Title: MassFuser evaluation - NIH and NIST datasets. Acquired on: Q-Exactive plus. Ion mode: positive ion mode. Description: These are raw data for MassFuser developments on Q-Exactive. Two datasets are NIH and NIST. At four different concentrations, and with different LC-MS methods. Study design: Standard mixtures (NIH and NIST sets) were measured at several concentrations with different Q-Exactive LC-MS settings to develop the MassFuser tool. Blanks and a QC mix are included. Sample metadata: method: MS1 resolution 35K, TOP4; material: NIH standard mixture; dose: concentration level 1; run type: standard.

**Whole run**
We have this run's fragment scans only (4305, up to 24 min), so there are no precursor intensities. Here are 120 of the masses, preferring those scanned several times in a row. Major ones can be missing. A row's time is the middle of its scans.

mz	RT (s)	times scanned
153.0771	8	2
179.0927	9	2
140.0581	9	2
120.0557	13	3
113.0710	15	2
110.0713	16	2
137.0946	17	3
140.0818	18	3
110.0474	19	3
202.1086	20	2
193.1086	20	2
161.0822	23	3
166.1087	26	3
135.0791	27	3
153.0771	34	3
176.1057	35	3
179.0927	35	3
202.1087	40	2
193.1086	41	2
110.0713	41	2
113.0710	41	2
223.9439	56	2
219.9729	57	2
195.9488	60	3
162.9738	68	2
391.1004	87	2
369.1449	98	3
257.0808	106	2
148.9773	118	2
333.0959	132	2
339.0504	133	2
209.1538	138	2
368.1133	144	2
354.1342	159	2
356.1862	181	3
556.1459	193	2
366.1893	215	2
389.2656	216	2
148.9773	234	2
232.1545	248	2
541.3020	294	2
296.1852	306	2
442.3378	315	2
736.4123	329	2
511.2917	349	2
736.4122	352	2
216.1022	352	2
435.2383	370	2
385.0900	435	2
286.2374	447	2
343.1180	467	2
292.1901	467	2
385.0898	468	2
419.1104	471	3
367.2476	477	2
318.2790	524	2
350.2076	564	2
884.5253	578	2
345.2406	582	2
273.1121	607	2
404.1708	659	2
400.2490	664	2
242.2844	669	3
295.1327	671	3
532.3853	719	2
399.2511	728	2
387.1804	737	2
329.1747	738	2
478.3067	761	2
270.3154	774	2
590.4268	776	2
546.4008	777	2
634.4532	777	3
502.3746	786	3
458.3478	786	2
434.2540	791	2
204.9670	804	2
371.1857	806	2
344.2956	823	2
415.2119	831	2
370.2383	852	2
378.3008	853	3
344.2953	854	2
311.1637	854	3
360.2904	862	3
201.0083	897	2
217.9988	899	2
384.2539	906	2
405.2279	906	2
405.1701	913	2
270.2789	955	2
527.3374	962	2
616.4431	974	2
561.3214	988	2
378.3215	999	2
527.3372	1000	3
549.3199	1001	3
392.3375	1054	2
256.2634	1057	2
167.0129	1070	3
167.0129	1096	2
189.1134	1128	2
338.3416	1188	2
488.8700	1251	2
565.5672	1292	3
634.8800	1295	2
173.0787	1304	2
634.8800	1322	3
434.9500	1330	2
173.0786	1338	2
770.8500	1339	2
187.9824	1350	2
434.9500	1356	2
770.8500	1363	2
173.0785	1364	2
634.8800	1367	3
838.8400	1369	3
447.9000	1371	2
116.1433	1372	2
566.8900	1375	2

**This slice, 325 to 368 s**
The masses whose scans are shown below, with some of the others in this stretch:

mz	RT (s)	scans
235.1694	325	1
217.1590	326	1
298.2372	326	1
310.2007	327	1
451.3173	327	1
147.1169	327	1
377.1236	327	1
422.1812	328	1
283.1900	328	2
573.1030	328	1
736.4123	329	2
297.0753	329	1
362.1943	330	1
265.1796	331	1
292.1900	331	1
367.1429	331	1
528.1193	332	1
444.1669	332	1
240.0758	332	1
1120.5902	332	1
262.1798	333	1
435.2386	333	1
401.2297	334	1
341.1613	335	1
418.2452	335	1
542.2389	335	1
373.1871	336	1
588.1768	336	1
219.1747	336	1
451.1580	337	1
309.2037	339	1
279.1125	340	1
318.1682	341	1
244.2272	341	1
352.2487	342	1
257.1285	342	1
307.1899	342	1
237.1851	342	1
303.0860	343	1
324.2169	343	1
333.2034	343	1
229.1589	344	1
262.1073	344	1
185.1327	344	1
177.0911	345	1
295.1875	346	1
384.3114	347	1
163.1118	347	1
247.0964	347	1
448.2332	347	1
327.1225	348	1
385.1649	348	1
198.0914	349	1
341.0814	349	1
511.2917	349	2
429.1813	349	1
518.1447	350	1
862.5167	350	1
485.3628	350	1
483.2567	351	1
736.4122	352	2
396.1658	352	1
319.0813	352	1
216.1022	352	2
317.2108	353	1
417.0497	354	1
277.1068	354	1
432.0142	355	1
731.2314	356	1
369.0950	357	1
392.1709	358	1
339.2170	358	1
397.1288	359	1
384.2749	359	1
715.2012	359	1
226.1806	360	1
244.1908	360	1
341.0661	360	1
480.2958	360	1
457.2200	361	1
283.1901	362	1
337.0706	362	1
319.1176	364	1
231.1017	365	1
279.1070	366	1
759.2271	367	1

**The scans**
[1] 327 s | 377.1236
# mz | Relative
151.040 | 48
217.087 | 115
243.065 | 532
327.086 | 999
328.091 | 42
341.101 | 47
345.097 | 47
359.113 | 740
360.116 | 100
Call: [M+H]+ of C19H20O8; best candidate, uncertain: Pseudoplacodiolic acid, COC12CC(=O)C(C(C)=O)C(=O)C1(C)c1c(O)c(C)c(O)c(C(C)=O)c1O2.
Chance of each structure for C19H20O8 [M+H]+: 0.62 Pseudoplacodiolic acid, COC12CC(=O)C(C(C)=O)C(=O)C1(C)c1c(O)c(C)c(O)c(C(C)=O)c1O2; 0.25 Isomycousnine, COC12CC(O)=C(C(C)=O)C(=O)C1(C)c1c(O)c(C(C)=O)c(O)c(C)c1O2; 0.04 COC(=O)C(C(C)=O)=C(O)Cc1oc2c(C(C)=O)c(O)c(C)c(O)c2c1C; 0.09 not listed
Peak assignments: 151.040 C8H7O3+; 217.087 C13H13O3+; 243.065 C14H11O4+; 327.086 C18H15O6+; 345.097 C18H17O7+ (CH4O lost); 359.113 C19H19O7+ (H2O lost)

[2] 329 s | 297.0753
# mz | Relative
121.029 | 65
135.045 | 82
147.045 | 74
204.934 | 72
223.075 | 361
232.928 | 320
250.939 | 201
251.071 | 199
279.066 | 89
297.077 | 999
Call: Tentative composition C17H13O5+.
Chance of each structure for C17H12O5 [M+H]+: 0.31 aspulvinone E, O=C1OC(=Cc2ccc(O)cc2)C(O)=C1c1ccc(O)cc1; 0.04 Gyrocyanin, O=C1C(O)=C(c2ccc(O)cc2)C(=O)C1c1ccc(O)cc1; 0.65 not listed
Peak assignments: 121.029 C7H5O2+; 135.045 C8H7O2+; 147.045 C9H7O2+; 223.075 C15H11O2+ (C2H2O3 lost); 251.071 C16H11O3+ (CH2O2 lost); 279.066 C17H11O4+ (H2O lost); 297.077 C17H13O5+ (precursor)

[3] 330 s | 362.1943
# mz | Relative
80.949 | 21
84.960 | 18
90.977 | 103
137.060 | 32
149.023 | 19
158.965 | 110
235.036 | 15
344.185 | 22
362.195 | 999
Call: Tentative composition C18H29NNaO5+. This ion alone may not settle the call.

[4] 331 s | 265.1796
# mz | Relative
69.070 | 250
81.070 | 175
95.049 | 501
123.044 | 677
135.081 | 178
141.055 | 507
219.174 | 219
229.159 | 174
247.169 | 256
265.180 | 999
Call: Composition C16H25O3+; not identified further.
Peak assignments: 69.070 C5H9+; 81.070 C6H9+; 95.049 C6H7O+; 123.044 C7H7O2+; 135.081 C9H11O+; 141.055 C7H9O3+; 219.174 C15H23O+ (CH2O2 lost); 229.159 C16H21O+ (2 H2O lost); 247.169 C16H23O2+ (H2O lost); 265.180 C16H25O3+ (precursor)

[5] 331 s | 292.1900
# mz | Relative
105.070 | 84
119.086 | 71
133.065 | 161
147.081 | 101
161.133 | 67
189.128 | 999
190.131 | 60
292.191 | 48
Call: Composition C17H26NO3+; not identified further.
Peak assignments: 105.070 C8H9+; 119.086 C9H11+; 133.065 C9H9O+; 147.081 C10H11O+; 161.133 C12H17+; 189.128 C13H17O+; 292.191 C17H26NO3+ (precursor)

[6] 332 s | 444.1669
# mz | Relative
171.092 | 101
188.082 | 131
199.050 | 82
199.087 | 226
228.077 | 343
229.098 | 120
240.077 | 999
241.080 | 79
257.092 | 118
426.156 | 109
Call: Ion C24H22N5O4+, likely [M+H]+ of C24H21N5O4; structure open.
Peak assignments: 171.092 C11H11N2+; 188.082 C10H10N3O+; 199.050 C11H7N2O2+; 199.087 C12H11N2O+; 228.077 C12H10N3O2+; 229.098 C13H13N2O2+; 240.077 C13H10N3O2+; 257.092 C14H13N2O3+; 426.156 C24H20N5O3+ (H2O lost)

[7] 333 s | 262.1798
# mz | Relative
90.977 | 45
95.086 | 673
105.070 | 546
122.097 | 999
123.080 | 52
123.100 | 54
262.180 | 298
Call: Ion C16H24NO2+, likely [M+H]+ of C16H23NO2; structure open.
Peak assignments: 95.086 C7H11+; 105.070 C8H9+; 122.097 C8H12N+; 123.080 C8H11O+; 262.180 C16H24NO2+ (precursor)

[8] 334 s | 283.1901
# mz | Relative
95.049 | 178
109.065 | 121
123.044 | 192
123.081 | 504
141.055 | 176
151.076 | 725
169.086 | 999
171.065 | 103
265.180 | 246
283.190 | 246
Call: Composition C16H27O4+; not identified further.
Peak assignments: 95.049 C6H7O+; 109.065 C7H9O+; 123.044 C7H7O2+; 123.081 C8H11O+; 141.055 C7H9O3+; 151.076 C9H11O2+; 169.086 C9H13O3+; 171.065 C8H11O4+; 265.180 C16H25O3+ (H2O lost); 283.190 C16H27O4+ (precursor)

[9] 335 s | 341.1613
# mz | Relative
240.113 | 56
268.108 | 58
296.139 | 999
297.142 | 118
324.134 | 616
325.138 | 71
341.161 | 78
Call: Tentative composition C18H21N4O3+.
Peak assignments: 240.113 C14H14N3O+; 268.108 C15H14N3O2+ (C3H7NO lost); 296.139 C17H18N3O2+ (CH3NO lost); 324.134 C18H18N3O3+ (NH3 lost); 341.161 C18H21N4O3+ (precursor)

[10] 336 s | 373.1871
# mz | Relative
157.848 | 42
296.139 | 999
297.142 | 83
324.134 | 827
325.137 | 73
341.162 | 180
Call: Ion C19H25N4O4+, likely [M+H]+ of C19H24N4O4; structure open.
Chance of each structure for C19H24N4O4 [M+H]+: 0.08 COC1(C(C)(C)C)NC(=O)C(CCC(N)=O)n2c1nc1ccccc1c2=O; 0.06 aurantiomide A, COC1(CC(C)C)N=C(O)C(CCC(N)=O)n2c1nc1ccccc1c2=O; 0.86 not listed
Peak assignments: 296.139 C17H18N3O2+ (C2H7NO2 lost); 324.134 C18H18N3O3+; 341.162 C18H21N4O3+ (CH4O lost)

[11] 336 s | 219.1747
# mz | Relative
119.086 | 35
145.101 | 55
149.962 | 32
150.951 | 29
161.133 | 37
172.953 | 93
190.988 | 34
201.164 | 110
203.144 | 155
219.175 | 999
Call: Composition C15H23O+; not identified further.
Peak assignments: 119.086 C9H11+; 145.101 C11H13+ (C4H10O lost); 161.133 C12H17+ (C3H6O lost); 201.164 C15H21+ (H2O lost); 203.144 C14H19O+ (CH4 lost); 219.175 C15H23O+ (precursor)

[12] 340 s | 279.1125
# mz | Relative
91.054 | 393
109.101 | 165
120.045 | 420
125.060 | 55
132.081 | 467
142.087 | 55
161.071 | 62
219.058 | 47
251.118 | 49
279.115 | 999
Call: [M+H]+ of C17H14N2O2. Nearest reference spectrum 3-benzylidene-4-methyl-1H-1,4-benzodiazepine-2,5-dione, c12ccccc1C(=O)N(C)C(=Cc1ccccc1)C(=O)N2; the fit is partial, so an isomer is as likely.
Peak assignments: 91.054 C7H7+; 120.045 C7H6NO+; 132.081 C9H10N+; 161.071 C9H9N2O+; 251.118 C16H15N2O+ (CO lost); 279.115 C17H15N2O2+ (precursor)

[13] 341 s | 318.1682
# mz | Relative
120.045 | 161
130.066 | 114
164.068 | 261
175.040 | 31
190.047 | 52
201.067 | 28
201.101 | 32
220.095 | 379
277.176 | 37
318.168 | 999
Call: Ion C16H25NNaO4+, likely [M+Na]+ of C16H25NO4; structure open.
Chance of each structure for C16H25NO4 [M+Na]+: 0.14 CCC=C(C)C(O)C(C)C(=O)N1C(=O)OC2CCCCC21 (in silico); 0.86 not listed
Peak assignments: 120.045 C7H6NO+; 130.066 C9H8N+; 164.068 C7H11NNaO2+; 190.047 C8H9NNaO3+; 220.095 C10H15NNaO3+ (C6H10O lost); 318.168 C16H25NNaO4+ (precursor)

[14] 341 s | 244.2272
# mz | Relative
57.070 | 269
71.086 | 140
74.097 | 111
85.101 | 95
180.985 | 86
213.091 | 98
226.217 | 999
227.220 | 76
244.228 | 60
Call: Ion C14H30NO2+, likely [M+H]+ of C14H29NO2; structure open.
Peak assignments: 57.070 C4H9+; 71.086 C5H11+; 74.097 C4H12N+; 85.101 C6H13+; 226.217 C14H28NO+ (H2O lost); 244.228 C14H30NO2+ (precursor)

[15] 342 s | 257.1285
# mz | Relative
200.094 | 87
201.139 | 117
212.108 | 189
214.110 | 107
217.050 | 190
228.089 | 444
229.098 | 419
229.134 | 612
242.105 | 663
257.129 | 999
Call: Composition C15H17N2O2+; not identified further.
Peak assignments: 200.094 C12H12N2O+•; 201.139 C13H17N2+ (C2O2 lost); 212.108 C14H14NO+ (CH3NO lost); 214.110 C13H14N2O+•; 228.089 C13H12N2O2+•; 229.098 C13H13N2O2+ (C2H4 lost); 229.134 C14H17N2O+ (CO lost); 242.105 C14H14N2O2+•; 257.129 C15H17N2O2+ (precursor)

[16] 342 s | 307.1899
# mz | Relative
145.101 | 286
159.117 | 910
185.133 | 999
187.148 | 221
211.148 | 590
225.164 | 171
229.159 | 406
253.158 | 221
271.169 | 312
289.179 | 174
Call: Composition C18H27O4+; not identified further.
Peak assignments: 145.101 C11H13+; 159.117 C12H15+; 185.133 C14H17+; 187.148 C14H19+; 211.148 C16H19+; 225.164 C17H21+; 229.159 C16H21O+ (C2H6O3 lost); 253.158 C18H21O+ (3 H2O lost); 271.169 C18H23O2+ (2 H2O lost); 289.179 C18H25O3+ (H2O lost)

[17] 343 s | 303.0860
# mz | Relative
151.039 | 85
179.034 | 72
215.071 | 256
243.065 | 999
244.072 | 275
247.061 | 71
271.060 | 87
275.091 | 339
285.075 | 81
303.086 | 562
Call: Ion C16H15O6+, likely [M+H]+ of C16H14O6; structure open.
Peak assignments: 151.039 C8H7O3+; 179.034 C9H7O4+; 215.071 C13H11O3+ (C3H4O3 lost); 243.065 C14H11O4+ (C2H4O2 lost); 244.072 C14H12O4+•; 247.061 C13H11O5+ (C3H4O lost); 271.060 C15H11O5+ (CH4O lost); 275.091 C15H15O5+ (CO lost); 285.075 C16H13O5+ (H2O lost); 303.086 C16H15O6+ (precursor)

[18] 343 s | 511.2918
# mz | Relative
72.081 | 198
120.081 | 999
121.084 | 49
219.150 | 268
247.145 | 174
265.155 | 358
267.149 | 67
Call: Ion C28H39N4O5+, likely [M+H]+ of C28H38N4O5; structure open. Likely class: Polypeptides.
Chance of each structure for C28H38N4O5 [M+H]+: 0.20 CC(C)C(N)C(=O)NC(Cc1ccccc1)C(=O)NC(Cc1ccccc1)C(=O)NC(C(=O)O)C(C)C (in silico); 0.05 Bilaid A, CC(C)C(NC(=O)C(N)Cc1ccccc1)C(=O)NC(C(=O)NC(Cc1ccccc1)C(=O)O)C(C)C; 0.75 not listed
Peak assignments: 72.081 C4H10N+; 120.081 C8H10N+; 219.150 C13H19N2O+; 247.145 C14H19N2O2+; 265.155 C14H21N2O3+; 267.149 C17H19N2O+

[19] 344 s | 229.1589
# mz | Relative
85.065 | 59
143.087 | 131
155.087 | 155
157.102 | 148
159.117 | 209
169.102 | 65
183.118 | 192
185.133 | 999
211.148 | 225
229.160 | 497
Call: Tentative composition C16H21O+.
Peak assignments: 85.065 C5H9O+; 143.087 C11H11+ (C5H10O lost); 155.087 C12H11+ (C4H10O lost); 159.117 C12H15+ (C4H6O lost); 169.102 C13H13+ (C3H8O lost); 183.118 C14H15+ (C2H6O lost); 185.133 C14H17+ (C2H4O lost); 211.148 C16H19+ (H2O lost); 229.160 C16H21O+ (precursor)

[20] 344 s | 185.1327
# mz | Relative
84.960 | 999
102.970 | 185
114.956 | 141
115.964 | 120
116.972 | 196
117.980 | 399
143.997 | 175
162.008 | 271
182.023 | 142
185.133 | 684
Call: Tentative composition C14H17+. Possibly formed in the source. Some main peaks are unassigned, so the spectrum may be mixed.

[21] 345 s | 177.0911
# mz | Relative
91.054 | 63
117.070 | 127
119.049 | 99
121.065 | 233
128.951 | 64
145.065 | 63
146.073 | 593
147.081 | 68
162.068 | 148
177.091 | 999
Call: Composition C11H13O2+; not identified further.
Peak assignments: 91.054 C7H7+ (C4H6O2 lost); 117.070 C9H9+ (C2H4O2 lost); 119.049 C8H7O+ (C3H6O lost); 121.065 C8H9O+ (C3H4O lost); 145.065 C10H9O+ (CH4O lost); 146.073 C10H10O+•; 147.081 C10H11O+ (CH2O lost); 162.068 C10H10O2+•; 177.091 C11H13O2+ (precursor)

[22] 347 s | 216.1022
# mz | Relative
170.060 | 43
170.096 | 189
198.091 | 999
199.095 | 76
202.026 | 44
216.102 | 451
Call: Composition C13H14NO2+; not identified further.
Peak assignments: 170.060 C11H8NO+ (C2H6O lost); 170.096 C12H12N+ (CH2O2 lost); 198.091 C13H12NO+ (H2O lost); 216.102 C13H14NO2+ (precursor)

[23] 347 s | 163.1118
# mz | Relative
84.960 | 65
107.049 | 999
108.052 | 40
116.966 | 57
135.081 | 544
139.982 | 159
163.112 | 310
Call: Composition C11H15O+; not identified further.
Peak assignments: 107.049 C7H7O+ (C4H8 lost); 135.081 C9H11O+ (C2H4 lost); 163.112 C11H15O+ (precursor)

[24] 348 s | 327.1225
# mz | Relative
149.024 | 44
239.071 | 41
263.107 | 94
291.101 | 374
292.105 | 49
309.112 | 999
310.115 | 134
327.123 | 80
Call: Composition C19H19O5+; not identified further.
Peak assignments: 149.024 C8H5O3+; 239.071 C15H11O3+ (C4H8O2 lost); 263.107 C18H15O2+ (CH2O2 + H2O lost); 291.101 C19H15O3+ (2 H2O lost); 309.112 C19H17O4+ (H2O lost); 327.123 C19H19O5+ (precursor)

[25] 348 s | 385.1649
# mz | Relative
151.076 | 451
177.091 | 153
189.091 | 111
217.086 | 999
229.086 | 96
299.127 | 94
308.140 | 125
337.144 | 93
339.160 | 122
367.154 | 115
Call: Composition C22H25O6+; not identified further.
Peak assignments: 151.076 C9H11O2+; 177.091 C11H13O2+; 189.091 C12H13O2+; 217.086 C13H13O3+; 229.086 C14H13O3+; 308.140 C20H20O3+•; 337.144 C21H21O4+ (CH4O2 lost); 339.160 C21H23O4+ (CH2O2 lost); 367.154 C22H23O5+ (H2O lost)

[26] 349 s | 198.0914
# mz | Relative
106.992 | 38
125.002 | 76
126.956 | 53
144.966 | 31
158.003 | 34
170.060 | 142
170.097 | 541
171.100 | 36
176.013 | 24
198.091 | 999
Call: Composition C13H12NO+; not identified further.
Peak assignments: 170.060 C11H8NO+ (C2H4 lost); 170.097 C12H12N+ (CO lost); 198.091 C13H12NO+ (precursor)

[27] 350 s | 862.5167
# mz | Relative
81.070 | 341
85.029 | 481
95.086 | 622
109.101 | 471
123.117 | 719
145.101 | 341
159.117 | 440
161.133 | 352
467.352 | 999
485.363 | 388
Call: Composition C43H76NO16+; not identified further. Likely class: Prenol lipids.
Peak assignments: 81.070 C6H9+; 85.029 C4H5O2+; 95.086 C7H11+; 109.101 C8H13+; 123.117 C9H15+; 145.101 C11H13+; 159.117 C12H15+; 161.133 C12H17+; 467.352 C31H47O3+; 485.363 C31H49O4+

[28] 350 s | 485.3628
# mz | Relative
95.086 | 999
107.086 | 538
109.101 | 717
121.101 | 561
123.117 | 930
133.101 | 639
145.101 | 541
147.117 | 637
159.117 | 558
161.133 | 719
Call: Composition C31H49O4+; not identified further.
Peak assignments: 95.086 C7H11+; 107.086 C8H11+; 109.101 C8H13+; 121.101 C9H13+; 123.117 C9H15+; 133.101 C10H13+; 145.101 C11H13+; 147.117 C11H15+; 159.117 C12H15+; 161.133 C12H17+

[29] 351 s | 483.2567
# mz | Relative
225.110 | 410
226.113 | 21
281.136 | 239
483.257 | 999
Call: Ion C23H40NaO9+, likely [M+Na]+ of C23H40O9; structure open.
Peak assignments: 225.110 C10H18NaO4+; 281.136 C13H22NaO5+; 483.257 C23H40NaO9+ (precursor)

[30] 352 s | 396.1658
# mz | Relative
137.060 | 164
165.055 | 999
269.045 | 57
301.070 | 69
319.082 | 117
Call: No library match. Tentative formulas, best first: C19H26NO8+, score 0.71. Top candidate: [M+NH4]+ of C19H22O8. Assuming C19H26NO8+: assigned ions: 319.082 C16H15O7+, 301.070 C16H13O6+, 165.055 C9H9O3+, 137.060 C8H9O2+.

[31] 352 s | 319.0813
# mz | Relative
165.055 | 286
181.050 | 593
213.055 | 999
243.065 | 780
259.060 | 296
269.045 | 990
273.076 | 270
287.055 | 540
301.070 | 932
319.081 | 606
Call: Ion C16H15O7+, likely [M+H]+ of C16H14O7; structure open.
Chance of each structure for C16H14O7 [M+H]+: 0.37 COC(=O)C1c2c(oc3cc(CO)cc(O)c3c2=O)C=CC1O; 0.08 COC(=O)C12Oc3cc(CO)cc(O)c3C(=O)C1=CC=CC2O; 0.55 not listed
Peak assignments: 165.055 C9H9O3+; 181.050 C9H9O4+; 213.055 C13H9O3+; 243.065 C14H11O4+ (C2H4O3 lost); 259.060 C14H11O5+ (C2H4O2 lost); 269.045 C15H9O5+; 273.076 C15H13O5+ (CH2O2 lost); 287.055 C15H11O6+ (CH4O lost); 301.070 C16H13O6+ (H2O lost); 319.081 C16H15O7+ (precursor)

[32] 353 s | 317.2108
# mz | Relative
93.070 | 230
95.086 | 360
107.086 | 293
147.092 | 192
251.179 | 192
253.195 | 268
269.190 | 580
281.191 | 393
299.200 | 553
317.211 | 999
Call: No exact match. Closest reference: aphidicolin, CC1(CO)C(O)CCC2(C)C1CCC1CC3CC12CCC3(O)CO ([M+H-H2O]+ 321.2424), shifted by -4.0313 (-H4). 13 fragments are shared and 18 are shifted. That gives C20H29O3+. Treat the relationship as a lead only.
Peak assignments: 93.070 C7H9+; 95.086 C7H11+; 107.086 C8H11+; 251.179 C19H23+; 253.195 C19H25+ (CH2O2 + H2O lost); 269.190 C19H25O+ (CH4O2 lost); 281.191 C20H25O+ (2 H2O lost); 299.200 C20H27O2+ (H2O lost); 317.211 C20H29O3+ (precursor)

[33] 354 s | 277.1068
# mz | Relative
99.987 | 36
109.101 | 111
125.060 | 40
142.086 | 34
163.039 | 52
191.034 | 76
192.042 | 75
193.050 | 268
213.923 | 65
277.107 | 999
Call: Ion C15H17O5+, likely [M+H]+ of C15H16O5; structure open. Likely class: Coumarins and derivatives.
Peak assignments: 109.101 C8H13+; 125.060 C7H9O2+; 163.039 C9H7O3+; 191.034 C10H7O4+ (C5H10O lost); 192.042 C10H8O4+•; 193.050 C10H9O4+ (C5H8O lost); 277.107 C15H17O5+ (precursor)

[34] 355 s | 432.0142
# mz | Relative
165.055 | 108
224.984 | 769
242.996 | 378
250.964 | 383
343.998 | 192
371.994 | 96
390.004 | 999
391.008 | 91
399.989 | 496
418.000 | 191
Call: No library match. No confident formula. Losses from the precursor: CH4O to 399.989, C2H2O to 390.004.

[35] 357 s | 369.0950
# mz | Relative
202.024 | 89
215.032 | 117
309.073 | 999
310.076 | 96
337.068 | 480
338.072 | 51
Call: Ion C18H18NaO7+, likely [M+Na]+ of C18H18O7; structure open.
Chance of each structure for C18H18O7 [M+Na]+: 0.16 COCc1c(O)cc(C)cc1Oc1c(C)c2c(c(O)c1O)C(=O)OC2; 0.84 not listed
Peak assignments: 215.032 C10H8NaO4+; 309.073 C16H14NaO5+ (C2H4O2 lost); 337.068 C17H14NaO6+ (CH4O lost)

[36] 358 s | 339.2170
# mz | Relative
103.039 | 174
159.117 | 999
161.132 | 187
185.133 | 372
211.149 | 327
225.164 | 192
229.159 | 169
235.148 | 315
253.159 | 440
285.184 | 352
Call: Ion C19H31O5+, likely [M+H]+ of C19H30O5; structure open.
Chance of each structure for C19H30O5 [M+H]+: 0.26 15-O-methyl ML-236A, COC(=O)CC(O)CC(O)CCC1C(C)C=CC2=CCCC(O)C21; 0.16 monacolin J acid, CC1C=C2C=CC(C)C(CCC(O)CC(O)CC(=O)O)C2C(O)C1; 0.58 not listed
Peak assignments: 103.039 C4H7O3+; 159.117 C12H15+; 161.132 C12H17+; 185.133 C14H17+; 211.149 C16H19+; 225.164 C17H21+; 229.159 C16H21O+; 235.148 C18H19+; 253.159 C18H21O+

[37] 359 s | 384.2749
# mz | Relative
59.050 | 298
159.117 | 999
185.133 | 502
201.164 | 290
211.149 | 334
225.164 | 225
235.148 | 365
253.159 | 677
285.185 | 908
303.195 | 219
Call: Ion C21H38NO5+, likely [M+NH4]+ of C21H34O5; structure open.
Peak assignments: 59.050 C3H7O+; 159.117 C12H15+; 185.133 C14H17+; 201.164 C15H21+; 211.149 C16H19+; 253.159 C18H21O+; 285.185 C19H25O2+; 303.195 C19H27O3+

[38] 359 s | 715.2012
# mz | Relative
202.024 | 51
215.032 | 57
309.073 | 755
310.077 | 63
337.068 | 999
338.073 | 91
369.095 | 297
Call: Comes out with scan 35, and the two masses fit one molecule, C18H18O7, as [M+Na]+ there and [2M+Na]+ here. So this ion is probably C36H36NaO14+.
Chance of each structure for C18H18O7 [2M+Na]+: 0.14 COCc1c(O)cc(C)cc1Oc1c(C)c2c(c(O)c1O)C(=O)OC2; 0.06 COC(=O)c1c(C)c(Oc2cc(C)cc(O)c2C=O)c(O)c(C)c1O; 0.80 not listed
Peak assignments: 215.032 C10H8NaO4+; 309.073 C16H14NaO5+; 337.068 C17H14NaO6+; 369.095 C18H18NaO7+

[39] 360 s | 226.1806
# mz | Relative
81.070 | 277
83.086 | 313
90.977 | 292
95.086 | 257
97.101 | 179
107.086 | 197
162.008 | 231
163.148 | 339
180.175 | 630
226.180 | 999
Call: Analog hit: FA 13:1;O2 | [M+H-H2O]+ | delta -0.9840 | +HN -O. (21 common, 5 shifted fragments) Ion formula C13H24NO2+. The formula is firmer than the structure.
Peak assignments: 81.070 C6H9+; 83.086 C6H11+; 95.086 C7H11+; 97.101 C7H13+; 107.086 C8H11+; 163.148 C12H19+ (CH5NO2 lost); 180.175 C12H22N+ (CH2O2 lost); 226.180 C13H24NO2+ (precursor)

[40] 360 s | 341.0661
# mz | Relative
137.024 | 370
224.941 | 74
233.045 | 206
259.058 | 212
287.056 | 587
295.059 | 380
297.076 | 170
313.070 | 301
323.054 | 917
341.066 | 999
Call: Composition C18H13O7+; not identified further.
Peak assignments: 137.024 C7H5O3+; 233.045 C12H9O5+; 287.056 C15H11O6+ (C3H2O lost); 297.076 C17H13O5+ (CO2 lost); 323.054 C18H11O6+ (H2O lost); 341.066 C18H13O7+ (precursor)

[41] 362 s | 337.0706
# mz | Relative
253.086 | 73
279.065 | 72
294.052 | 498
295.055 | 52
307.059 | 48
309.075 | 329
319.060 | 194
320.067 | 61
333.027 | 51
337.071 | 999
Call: Composition C19H13O6+; not identified further.
Peak assignments: 253.086 C16H13O3+ (C3O3 lost); 279.065 C17H11O4+ (C2H2O2 lost); 294.052 C17H10O5+•; 307.059 C18H11O5+ (CH2O lost); 309.075 C18H13O5+ (CO lost); 319.060 C19H11O5+ (H2O lost); 320.067 C19H12O5+•; 337.071 C19H13O6+ (precursor)

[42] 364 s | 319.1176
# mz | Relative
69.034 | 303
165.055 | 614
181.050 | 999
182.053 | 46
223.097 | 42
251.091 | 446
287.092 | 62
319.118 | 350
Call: C17H18O6, seen as [M+H]+. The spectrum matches Dechlorogriseofulvin, COC1=CC(=O)CC(C)C12Oc1cc(OC)cc(OC)c1C2=O (MSI level 2). Isomers are not excluded.
Peak assignments: 69.034 C4H5O+; 165.055 C9H9O3+; 181.050 C9H9O4+; 223.097 C12H15O4+ (C5H4O2 lost); 251.091 C13H15O5+ (C4H4O lost); 287.092 C16H15O5+ (CH4O lost); 319.118 C17H19O6+ (precursor)

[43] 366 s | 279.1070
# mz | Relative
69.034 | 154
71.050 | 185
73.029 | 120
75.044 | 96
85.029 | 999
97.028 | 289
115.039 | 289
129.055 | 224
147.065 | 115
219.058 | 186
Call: Composition C11H19O8+; not identified further.
Chance of each structure for C11H20O9 [M+H-H2O]+: 0.11 CC1OC(OC2C(O)OCC(O)C2O)C(O)C(O)C1O; 0.89 not listed
Peak assignments: 69.034 C4H5O+; 71.050 C4H7O+; 73.029 C3H5O2+; 75.044 C3H7O2+; 85.029 C4H5O2+; 97.028 C5H5O2+; 115.039 C5H7O3+; 129.055 C6H9O3+; 147.065 C6H11O4+

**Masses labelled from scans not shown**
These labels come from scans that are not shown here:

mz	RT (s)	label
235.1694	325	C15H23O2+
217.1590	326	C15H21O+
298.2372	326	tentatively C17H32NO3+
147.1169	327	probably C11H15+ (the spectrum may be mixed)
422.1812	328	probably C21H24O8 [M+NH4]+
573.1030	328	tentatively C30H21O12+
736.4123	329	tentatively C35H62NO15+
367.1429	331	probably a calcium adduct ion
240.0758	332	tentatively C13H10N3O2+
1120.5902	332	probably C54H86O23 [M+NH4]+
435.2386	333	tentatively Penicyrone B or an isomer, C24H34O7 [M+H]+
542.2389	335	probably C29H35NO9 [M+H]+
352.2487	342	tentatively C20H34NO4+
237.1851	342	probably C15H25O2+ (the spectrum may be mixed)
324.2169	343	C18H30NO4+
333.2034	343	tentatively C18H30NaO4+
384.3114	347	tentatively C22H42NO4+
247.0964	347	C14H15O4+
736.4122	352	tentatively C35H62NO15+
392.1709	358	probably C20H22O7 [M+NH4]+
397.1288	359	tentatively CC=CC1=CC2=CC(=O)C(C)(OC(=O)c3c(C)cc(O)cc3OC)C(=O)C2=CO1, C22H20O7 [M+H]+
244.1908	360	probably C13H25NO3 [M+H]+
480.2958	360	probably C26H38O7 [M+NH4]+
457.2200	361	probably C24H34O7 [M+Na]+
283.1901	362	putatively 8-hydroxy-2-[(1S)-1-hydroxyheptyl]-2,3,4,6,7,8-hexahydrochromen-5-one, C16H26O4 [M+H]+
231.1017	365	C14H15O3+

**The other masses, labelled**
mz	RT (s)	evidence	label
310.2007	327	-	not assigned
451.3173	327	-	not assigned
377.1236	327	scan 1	tentatively Pseudoplacodiolic acid, C19H20O8 [M+H]+
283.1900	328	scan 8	C16H27O4+
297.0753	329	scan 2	tentatively C17H13O5+
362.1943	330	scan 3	tentatively C18H29NNaO5+
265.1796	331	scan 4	C16H25O3+
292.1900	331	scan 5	C17H26NO3+
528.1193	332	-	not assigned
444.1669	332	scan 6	probably C24H21N5O4 [M+H]+
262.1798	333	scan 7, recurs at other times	probably C16H23NO2 [M+H]+ (perhaps background, or a peak's tail)
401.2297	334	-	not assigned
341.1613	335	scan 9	tentatively C18H21N4O3+
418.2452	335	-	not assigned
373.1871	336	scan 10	probably C19H24N4O4 [M+H]+
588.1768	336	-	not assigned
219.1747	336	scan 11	C15H23O+
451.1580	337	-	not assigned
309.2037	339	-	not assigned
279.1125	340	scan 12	tentatively 3-benzylidene-4-methyl-1H-1,4-benzodiazepine-2,5-dione or an isomer, C17H14N2O2 [M+H]+
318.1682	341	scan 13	probably C16H25NO4 [M+Na]+
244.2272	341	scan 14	probably C14H29NO2 [M+H]+
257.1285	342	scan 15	C15H17N2O2+
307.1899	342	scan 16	C18H27O4+
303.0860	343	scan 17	probably C16H14O6 [M+H]+
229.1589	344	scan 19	tentatively C16H21O+
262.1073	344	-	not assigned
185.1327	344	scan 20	tentatively C14H17+ (the spectrum may be mixed)
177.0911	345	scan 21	C11H13O2+
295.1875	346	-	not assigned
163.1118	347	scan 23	C11H15O+
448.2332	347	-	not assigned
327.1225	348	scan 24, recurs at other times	C19H19O5+ (perhaps background, or a peak's tail)
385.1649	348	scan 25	C22H25O6+
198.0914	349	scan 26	C13H12NO+
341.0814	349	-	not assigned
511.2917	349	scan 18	probably C28H38N4O5 [M+H]+
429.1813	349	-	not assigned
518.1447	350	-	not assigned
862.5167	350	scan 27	C43H76NO16+
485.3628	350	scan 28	C31H49O4+
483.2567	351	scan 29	probably C23H40O9 [M+Na]+
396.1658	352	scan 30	not assigned
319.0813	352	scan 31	probably C16H14O7 [M+H]+
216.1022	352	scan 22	C13H14NO2+
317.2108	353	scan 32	C20H29O3+
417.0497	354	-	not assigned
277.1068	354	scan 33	probably C15H16O5 [M+H]+
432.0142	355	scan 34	not assigned
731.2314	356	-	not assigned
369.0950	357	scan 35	probably C18H18O7 [M+Na]+
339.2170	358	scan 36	probably C19H30O5 [M+H]+
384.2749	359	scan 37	probably C21H34O5 [M+NH4]+
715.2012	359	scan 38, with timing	probably [2M+Na]+ of the molecule that gives 369.0950 (C18H18O7)
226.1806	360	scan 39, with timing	probably [M+H-H2O]+ of the molecule that gives 244.1908 (C13H25NO3)
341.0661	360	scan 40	C18H13O7+
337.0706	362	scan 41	C19H13O6+
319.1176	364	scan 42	putatively Dechlorogriseofulvin, C17H18O6 [M+H]+
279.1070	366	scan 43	C11H19O8+
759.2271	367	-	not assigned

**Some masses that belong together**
- At 357 s, 2 masses probably come from one molecule, C18H18O7: 369.0950 [M+Na]+ and 715.2012 [2M+Na]+.
- At 360 s, 2 masses probably come from one molecule, C13H25NO3: 244.1908 [M+H]+ and 226.1806 [M+H-H2O]+.